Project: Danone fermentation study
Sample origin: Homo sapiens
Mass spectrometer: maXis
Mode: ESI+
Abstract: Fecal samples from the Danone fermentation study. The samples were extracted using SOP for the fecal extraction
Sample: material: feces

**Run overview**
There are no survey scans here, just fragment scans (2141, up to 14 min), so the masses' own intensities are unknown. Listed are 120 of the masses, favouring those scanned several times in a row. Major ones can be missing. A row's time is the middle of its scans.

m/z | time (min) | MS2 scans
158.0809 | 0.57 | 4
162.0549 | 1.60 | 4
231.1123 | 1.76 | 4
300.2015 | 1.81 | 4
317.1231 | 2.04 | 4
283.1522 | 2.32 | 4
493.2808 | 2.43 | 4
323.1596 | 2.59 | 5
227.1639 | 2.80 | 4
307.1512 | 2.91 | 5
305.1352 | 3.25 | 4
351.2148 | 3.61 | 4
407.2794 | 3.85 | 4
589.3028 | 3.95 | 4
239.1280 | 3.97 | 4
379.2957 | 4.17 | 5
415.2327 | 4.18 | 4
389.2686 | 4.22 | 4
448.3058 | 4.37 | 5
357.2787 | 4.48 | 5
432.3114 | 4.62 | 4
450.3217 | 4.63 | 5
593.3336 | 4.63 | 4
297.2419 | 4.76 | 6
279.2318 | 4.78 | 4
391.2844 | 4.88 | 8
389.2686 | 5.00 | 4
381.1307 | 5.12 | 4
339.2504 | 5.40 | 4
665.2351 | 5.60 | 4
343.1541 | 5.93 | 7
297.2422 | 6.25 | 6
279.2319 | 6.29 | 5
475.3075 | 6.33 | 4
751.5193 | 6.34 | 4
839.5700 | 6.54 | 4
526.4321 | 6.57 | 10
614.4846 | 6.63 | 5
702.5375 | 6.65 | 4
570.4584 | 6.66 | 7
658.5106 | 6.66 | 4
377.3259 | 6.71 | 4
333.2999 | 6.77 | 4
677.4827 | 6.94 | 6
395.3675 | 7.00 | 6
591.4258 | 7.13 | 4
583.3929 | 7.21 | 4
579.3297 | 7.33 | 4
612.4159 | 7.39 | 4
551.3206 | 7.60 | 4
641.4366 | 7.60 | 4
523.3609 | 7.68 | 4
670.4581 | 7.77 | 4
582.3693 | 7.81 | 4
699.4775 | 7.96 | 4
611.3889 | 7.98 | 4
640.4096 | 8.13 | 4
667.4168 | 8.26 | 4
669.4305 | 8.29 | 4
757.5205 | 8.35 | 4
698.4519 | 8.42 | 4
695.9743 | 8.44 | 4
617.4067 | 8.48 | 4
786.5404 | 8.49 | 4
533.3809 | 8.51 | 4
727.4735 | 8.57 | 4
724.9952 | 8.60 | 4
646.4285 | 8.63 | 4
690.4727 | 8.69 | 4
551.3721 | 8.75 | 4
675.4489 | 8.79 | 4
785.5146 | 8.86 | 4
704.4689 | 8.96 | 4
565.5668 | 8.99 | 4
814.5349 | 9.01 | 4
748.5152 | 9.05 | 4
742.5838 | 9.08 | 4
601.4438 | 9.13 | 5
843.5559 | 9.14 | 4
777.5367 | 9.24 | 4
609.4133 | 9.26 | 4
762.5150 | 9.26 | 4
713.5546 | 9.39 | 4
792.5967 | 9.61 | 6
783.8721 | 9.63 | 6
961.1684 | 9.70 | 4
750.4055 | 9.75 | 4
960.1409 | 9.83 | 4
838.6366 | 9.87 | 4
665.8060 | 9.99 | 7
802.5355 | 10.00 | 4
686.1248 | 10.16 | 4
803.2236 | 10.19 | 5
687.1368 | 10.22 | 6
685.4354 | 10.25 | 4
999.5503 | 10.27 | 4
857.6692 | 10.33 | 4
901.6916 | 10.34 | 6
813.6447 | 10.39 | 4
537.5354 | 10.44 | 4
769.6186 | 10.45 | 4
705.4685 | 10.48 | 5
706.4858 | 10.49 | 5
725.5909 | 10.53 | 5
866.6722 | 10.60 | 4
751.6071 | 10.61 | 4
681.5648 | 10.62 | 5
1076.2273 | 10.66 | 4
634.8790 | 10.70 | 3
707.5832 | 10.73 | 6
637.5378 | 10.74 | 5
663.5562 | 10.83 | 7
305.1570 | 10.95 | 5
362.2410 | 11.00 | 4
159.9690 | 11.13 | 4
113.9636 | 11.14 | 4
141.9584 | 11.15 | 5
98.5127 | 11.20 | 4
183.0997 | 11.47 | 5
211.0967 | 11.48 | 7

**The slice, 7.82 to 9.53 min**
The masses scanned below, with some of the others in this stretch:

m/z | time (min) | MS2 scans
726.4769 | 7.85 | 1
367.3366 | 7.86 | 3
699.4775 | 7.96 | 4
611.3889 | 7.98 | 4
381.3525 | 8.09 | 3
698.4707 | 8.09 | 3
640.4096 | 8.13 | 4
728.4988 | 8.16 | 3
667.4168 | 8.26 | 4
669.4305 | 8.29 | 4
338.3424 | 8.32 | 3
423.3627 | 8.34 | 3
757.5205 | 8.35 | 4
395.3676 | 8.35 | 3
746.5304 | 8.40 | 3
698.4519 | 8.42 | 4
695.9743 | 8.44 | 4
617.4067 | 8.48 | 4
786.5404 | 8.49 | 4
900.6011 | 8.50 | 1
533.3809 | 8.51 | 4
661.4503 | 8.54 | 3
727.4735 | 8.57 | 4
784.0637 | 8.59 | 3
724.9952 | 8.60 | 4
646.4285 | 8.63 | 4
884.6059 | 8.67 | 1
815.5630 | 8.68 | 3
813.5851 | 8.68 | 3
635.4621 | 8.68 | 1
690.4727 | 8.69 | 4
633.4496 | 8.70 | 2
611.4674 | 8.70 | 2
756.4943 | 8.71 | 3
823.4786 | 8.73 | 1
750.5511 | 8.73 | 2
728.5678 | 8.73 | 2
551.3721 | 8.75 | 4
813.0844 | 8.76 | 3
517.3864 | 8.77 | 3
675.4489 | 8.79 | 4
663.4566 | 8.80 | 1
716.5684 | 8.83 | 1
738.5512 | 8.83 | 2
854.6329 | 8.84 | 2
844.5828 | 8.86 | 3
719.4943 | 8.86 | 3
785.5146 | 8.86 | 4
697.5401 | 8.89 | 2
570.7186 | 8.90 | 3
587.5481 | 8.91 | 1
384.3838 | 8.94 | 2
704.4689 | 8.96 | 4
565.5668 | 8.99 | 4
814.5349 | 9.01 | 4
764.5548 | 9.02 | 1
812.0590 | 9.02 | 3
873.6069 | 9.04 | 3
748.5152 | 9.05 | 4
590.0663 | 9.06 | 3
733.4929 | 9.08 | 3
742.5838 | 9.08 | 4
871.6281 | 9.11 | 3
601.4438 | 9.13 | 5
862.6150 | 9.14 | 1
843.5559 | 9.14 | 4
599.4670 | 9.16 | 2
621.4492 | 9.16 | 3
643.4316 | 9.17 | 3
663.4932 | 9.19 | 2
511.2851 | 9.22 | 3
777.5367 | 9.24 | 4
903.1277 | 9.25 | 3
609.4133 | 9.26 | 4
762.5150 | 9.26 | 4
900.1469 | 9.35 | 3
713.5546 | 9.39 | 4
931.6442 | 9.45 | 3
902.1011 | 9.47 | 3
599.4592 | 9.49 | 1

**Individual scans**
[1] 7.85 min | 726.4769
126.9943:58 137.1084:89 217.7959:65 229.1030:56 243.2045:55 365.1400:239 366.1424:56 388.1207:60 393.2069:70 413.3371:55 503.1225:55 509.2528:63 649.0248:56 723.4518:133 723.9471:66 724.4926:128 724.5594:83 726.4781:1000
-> Formula: undetermined. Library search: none.

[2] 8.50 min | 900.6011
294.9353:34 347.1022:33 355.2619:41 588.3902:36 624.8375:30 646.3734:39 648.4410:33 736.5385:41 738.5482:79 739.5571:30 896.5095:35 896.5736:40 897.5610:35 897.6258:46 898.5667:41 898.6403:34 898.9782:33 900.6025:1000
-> The ion is C46H87NNaO14+. This ion alone may not settle the call.

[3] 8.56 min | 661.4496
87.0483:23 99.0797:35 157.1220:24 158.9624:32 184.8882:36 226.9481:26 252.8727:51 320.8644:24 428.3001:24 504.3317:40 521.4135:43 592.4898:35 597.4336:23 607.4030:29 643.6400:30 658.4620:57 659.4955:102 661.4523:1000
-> Precursor loses CH2O2 + H2O to 597.4336. Fragments with one fitting formula: 157.1220 C9H17O2+. Formula: undetermined. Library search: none.

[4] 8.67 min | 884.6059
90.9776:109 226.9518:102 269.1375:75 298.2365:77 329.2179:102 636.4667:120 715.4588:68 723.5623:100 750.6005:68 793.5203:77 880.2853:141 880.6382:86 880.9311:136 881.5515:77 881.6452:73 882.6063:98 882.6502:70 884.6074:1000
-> The ion is C46H87NNaO13+. A better scan would help confirm this.

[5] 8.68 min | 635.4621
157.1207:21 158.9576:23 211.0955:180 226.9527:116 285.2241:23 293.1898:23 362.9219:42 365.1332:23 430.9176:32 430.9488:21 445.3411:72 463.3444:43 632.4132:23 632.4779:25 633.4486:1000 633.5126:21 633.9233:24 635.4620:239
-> Ion formula probably C39H64NaO5+. This ion alone may not settle the call.

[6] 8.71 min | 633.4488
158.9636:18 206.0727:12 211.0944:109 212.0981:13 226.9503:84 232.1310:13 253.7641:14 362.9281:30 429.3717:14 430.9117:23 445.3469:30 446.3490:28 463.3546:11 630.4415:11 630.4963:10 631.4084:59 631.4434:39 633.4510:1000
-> Ion formula probably C39H62NaO5+. This ion alone may not settle the call.

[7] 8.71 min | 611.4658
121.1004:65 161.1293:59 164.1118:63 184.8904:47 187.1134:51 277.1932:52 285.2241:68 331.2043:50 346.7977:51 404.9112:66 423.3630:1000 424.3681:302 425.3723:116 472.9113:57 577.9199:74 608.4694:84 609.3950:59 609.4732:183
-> Ion formula probably C39H63O5+. Estimated probability 0.53.
Fragment ions: 121.1004 = C9H13+ | 331.2043 = C24H27O+ | 423.3630 = C30H47O+

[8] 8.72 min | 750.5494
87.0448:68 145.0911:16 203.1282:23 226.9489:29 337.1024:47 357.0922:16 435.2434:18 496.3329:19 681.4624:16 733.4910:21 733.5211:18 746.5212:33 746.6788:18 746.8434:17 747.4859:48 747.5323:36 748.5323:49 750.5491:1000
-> Ion formula probably C41H77NNaO9+. This ion alone may not settle the call.

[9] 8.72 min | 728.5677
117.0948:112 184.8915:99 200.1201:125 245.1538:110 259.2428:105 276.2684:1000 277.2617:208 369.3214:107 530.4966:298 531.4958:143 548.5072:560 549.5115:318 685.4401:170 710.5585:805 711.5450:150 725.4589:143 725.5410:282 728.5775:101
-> Ion C41H78NO9+, likely [M+H]+ of C41H77NO9; structure open. Estimated probability 0.74. Likely class: Sphingolipids.
Fragment ions: 200.1201 = C14H16O+• | 245.1538 = C16H21O2+ | 259.2428 = C19H31+ | 276.2684 = C19H34N+ | 531.4958 = C32H67O5+ | 710.5585 = C41H76NO8+

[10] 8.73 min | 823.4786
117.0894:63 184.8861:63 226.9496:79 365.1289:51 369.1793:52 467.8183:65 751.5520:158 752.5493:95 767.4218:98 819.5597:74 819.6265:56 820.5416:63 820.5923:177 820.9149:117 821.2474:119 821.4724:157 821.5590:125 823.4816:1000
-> Ion formula probably C42H72NaO14+. A better scan would help confirm this.

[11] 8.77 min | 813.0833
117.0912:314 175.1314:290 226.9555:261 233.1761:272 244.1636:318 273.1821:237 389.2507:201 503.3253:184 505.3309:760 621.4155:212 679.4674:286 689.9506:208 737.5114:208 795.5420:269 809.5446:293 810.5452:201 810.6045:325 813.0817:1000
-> Fragments with one fitting formula: 117.0912 C6H13O2+. Formula: undetermined. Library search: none.

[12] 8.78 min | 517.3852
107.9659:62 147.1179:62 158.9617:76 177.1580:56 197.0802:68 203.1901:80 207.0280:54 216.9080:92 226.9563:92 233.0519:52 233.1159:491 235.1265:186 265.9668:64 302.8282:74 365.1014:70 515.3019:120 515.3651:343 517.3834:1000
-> Ion formula probably C30H54NaO5+. A better scan would help confirm this.

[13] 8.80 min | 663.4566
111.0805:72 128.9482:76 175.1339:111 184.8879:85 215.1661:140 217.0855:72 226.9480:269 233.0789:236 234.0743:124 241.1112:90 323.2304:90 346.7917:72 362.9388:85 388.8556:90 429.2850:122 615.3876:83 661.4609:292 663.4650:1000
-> Fragments with one fitting formula: 111.0805 C7H11O+. Formula: undetermined. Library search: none.

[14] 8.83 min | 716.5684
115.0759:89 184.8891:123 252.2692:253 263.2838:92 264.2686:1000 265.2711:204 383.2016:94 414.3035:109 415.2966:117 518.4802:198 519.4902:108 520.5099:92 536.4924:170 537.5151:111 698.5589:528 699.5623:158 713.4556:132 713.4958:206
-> The ion is C40H78NO9+. Estimated probability 0.92.
Fragment ions: 115.0759 = C6H11O2+ | 252.2692 = C17H34N+ | 264.2686 = C18H34N+ | 519.4902 = C38H63+ | 520.5099 = C34H66NO2+ | 536.4924 = C38H64O+• | 698.5589 = C40H76NO8+

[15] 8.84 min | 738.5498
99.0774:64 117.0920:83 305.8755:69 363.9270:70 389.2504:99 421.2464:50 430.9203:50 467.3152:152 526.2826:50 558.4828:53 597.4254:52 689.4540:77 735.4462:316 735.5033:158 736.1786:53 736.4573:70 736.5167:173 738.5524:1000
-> The ion is C40H77NNaO9+. This ion alone may not settle the call.

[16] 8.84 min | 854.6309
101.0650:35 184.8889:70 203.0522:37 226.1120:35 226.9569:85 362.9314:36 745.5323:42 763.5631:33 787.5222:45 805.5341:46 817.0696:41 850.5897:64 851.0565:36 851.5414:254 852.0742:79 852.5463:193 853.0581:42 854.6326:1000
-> Ion formula probably C46H89NNaO11+. This ion alone may not settle the call.

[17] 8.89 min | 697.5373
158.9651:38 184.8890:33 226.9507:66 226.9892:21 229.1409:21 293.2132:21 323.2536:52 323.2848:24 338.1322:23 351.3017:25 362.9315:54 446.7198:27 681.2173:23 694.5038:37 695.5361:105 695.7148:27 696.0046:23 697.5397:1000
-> Ion formula probably C42H74NaO6+. This ion alone may not settle the call.

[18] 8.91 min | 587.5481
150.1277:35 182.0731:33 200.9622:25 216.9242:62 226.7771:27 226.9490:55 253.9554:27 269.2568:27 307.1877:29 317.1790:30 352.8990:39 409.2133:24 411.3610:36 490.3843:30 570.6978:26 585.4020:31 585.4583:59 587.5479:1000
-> Ion formula probably C36H72N2NaO2+. This ion alone may not settle the call.

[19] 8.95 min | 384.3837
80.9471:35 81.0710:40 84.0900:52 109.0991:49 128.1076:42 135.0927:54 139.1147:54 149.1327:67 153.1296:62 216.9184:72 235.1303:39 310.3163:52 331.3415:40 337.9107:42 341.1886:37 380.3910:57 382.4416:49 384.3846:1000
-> Ion formula probably C24H50NO2+.

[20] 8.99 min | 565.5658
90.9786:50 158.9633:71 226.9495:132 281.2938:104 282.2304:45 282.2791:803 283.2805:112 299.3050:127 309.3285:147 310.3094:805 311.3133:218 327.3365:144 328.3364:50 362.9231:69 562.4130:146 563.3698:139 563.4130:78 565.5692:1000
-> [M+H]+ of C36H72N2O2; probably N-[2-(hexadecanoylamino)ethyl]octadecanamide, CCCCCCCCCCCCCCCCCC(=O)NCCNC(=O)CCCCCCCCCCCCCCC or a near isomer. A better scan would help confirm this. Estimated probability 0.71.
Fragment ions: 281.2938 = C18H37N2+ | 282.2791 = C18H36NO+ | 299.3050 = C18H39N2O+ | 310.3094 = C20H40NO+ | 327.3365 = C20H43N2O+ | 565.5692 = precursor

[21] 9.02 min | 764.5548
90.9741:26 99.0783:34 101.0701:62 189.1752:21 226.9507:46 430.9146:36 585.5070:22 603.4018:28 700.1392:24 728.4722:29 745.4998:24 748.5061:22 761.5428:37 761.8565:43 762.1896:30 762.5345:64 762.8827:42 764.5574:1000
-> Ion formula probably C42H80NNaO7P+. This ion alone may not settle the call.

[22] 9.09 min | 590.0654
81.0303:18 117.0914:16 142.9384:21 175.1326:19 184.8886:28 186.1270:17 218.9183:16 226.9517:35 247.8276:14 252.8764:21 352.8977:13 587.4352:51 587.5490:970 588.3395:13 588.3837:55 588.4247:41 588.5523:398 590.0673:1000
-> Reads as inorganic or metal-containing ion. A better scan would help confirm this. Estimated probability 0.78.

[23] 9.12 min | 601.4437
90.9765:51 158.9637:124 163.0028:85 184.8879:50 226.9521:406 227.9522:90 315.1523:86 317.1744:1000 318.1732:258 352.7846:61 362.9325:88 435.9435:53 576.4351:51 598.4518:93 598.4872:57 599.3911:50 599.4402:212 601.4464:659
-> Ion formula probably C37H61O6+. A better scan would help confirm this.

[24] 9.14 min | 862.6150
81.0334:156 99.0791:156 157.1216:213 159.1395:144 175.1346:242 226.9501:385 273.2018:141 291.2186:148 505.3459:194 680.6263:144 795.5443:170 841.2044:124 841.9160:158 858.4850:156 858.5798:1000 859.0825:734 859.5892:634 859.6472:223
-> Fragments with one fitting formula: 81.0334 C5H5O+. Formula: undetermined. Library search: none.

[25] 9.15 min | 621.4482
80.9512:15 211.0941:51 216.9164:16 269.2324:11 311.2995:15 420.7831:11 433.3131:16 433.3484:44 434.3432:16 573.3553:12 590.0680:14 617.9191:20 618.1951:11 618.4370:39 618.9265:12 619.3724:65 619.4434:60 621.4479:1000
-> Ion formula probably C38H62NaO5+. This ion alone may not settle the call.

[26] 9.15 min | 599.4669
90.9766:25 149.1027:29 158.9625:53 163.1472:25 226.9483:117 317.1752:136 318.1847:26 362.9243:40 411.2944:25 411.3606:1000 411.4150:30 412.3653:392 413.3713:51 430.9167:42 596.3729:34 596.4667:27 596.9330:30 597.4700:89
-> Ion formula probably C38H63O5+. A better scan would help confirm this. Estimated probability 0.71.
Fragment ions: 317.1752 = C19H25O4+ | 411.3606 = C29H47O+

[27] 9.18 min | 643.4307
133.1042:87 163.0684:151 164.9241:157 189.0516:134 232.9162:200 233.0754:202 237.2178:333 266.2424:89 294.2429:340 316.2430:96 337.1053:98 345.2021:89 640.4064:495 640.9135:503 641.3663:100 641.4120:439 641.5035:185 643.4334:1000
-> Formula: undetermined. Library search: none.

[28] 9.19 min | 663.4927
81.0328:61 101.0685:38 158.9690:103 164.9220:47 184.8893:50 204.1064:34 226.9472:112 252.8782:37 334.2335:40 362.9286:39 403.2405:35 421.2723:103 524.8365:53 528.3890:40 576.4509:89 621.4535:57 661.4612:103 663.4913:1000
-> Ion formula probably C36H68N2NaO7+. A better scan would help confirm this.

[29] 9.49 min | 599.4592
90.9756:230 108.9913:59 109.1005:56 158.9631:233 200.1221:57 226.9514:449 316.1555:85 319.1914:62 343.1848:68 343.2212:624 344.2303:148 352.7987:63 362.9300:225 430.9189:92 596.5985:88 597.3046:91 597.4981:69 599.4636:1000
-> Fragments with one fitting formula: 109.1005 C8H13+. Formula: undetermined. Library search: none.

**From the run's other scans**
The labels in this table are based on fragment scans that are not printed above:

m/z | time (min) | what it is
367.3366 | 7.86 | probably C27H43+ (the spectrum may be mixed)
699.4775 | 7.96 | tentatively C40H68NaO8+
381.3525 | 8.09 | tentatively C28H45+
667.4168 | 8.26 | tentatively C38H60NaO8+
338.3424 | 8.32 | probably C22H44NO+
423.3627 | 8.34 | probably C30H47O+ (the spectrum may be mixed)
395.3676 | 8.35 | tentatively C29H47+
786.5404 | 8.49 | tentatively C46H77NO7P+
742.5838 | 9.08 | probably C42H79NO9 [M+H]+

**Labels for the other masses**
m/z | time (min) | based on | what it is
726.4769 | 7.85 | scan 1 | unassigned
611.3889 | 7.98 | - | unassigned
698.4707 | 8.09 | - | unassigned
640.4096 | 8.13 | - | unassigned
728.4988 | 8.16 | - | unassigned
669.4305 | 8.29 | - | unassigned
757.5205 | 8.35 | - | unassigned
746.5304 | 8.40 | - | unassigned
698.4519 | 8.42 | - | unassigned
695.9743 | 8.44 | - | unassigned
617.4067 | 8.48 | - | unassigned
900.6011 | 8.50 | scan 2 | probably C46H87NNaO14+
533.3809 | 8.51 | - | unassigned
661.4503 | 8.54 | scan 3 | unassigned
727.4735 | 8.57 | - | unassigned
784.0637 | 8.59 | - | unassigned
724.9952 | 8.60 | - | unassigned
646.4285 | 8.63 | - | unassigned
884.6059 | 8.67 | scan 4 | probably C46H87NNaO13+
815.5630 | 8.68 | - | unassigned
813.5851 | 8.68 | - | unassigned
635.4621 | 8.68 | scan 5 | tentatively C39H64NaO5+
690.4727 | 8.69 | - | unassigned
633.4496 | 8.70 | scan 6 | tentatively C39H62NaO5+
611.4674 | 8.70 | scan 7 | tentatively C39H63O5+
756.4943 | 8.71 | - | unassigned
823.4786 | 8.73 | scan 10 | tentatively C42H72NaO14+
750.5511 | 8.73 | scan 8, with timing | probably [M+Na]+ of the molecule that gives 728.5678 (C41H77NO9)
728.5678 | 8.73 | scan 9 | probably C41H77NO9 [M+H]+
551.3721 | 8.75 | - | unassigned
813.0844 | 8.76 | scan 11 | unassigned
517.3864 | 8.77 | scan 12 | tentatively C30H54NaO5+
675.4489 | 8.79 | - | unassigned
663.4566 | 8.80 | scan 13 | unassigned
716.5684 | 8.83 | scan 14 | C40H78NO9+
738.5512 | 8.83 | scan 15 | probably C40H77NNaO9+
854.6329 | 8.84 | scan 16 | tentatively C46H89NNaO11+
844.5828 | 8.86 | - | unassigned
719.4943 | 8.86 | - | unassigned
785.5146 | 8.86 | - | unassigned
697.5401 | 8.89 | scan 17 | tentatively C42H74NaO6+
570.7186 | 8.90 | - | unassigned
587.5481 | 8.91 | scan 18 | tentatively C36H72N2NaO2+
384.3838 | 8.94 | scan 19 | tentatively C24H50NO2+
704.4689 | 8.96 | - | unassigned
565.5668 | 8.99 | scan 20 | likely N-[2-(hexadecanoylamino)ethyl]octadecanamide or an isomer, C36H72N2O2 [M+H]+, usually a lab contaminant
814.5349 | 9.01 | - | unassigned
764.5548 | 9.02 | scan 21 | tentatively C42H80NNaO7P+
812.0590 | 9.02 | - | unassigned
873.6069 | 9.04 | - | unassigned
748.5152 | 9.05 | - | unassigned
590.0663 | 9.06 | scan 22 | probably an inorganic or metal-containing ion
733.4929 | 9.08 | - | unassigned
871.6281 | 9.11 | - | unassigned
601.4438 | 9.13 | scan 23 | tentatively C37H61O6+
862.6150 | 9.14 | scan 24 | unassigned
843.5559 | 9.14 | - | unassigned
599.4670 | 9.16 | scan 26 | tentatively C38H63O5+
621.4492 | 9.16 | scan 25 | tentatively C38H62NaO5+
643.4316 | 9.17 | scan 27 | unassigned
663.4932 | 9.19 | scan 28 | tentatively C36H68N2NaO7+
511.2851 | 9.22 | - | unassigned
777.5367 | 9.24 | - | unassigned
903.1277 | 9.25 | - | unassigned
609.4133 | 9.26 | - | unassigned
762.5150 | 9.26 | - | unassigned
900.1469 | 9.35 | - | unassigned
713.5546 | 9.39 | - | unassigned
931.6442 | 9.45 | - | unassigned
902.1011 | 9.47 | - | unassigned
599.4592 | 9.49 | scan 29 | unassigned

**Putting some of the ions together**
- At 8.73 min, 2 masses probably come from one molecule, C41H77NO9: 728.5678 [M+H]+ and 750.5511 [M+Na]+.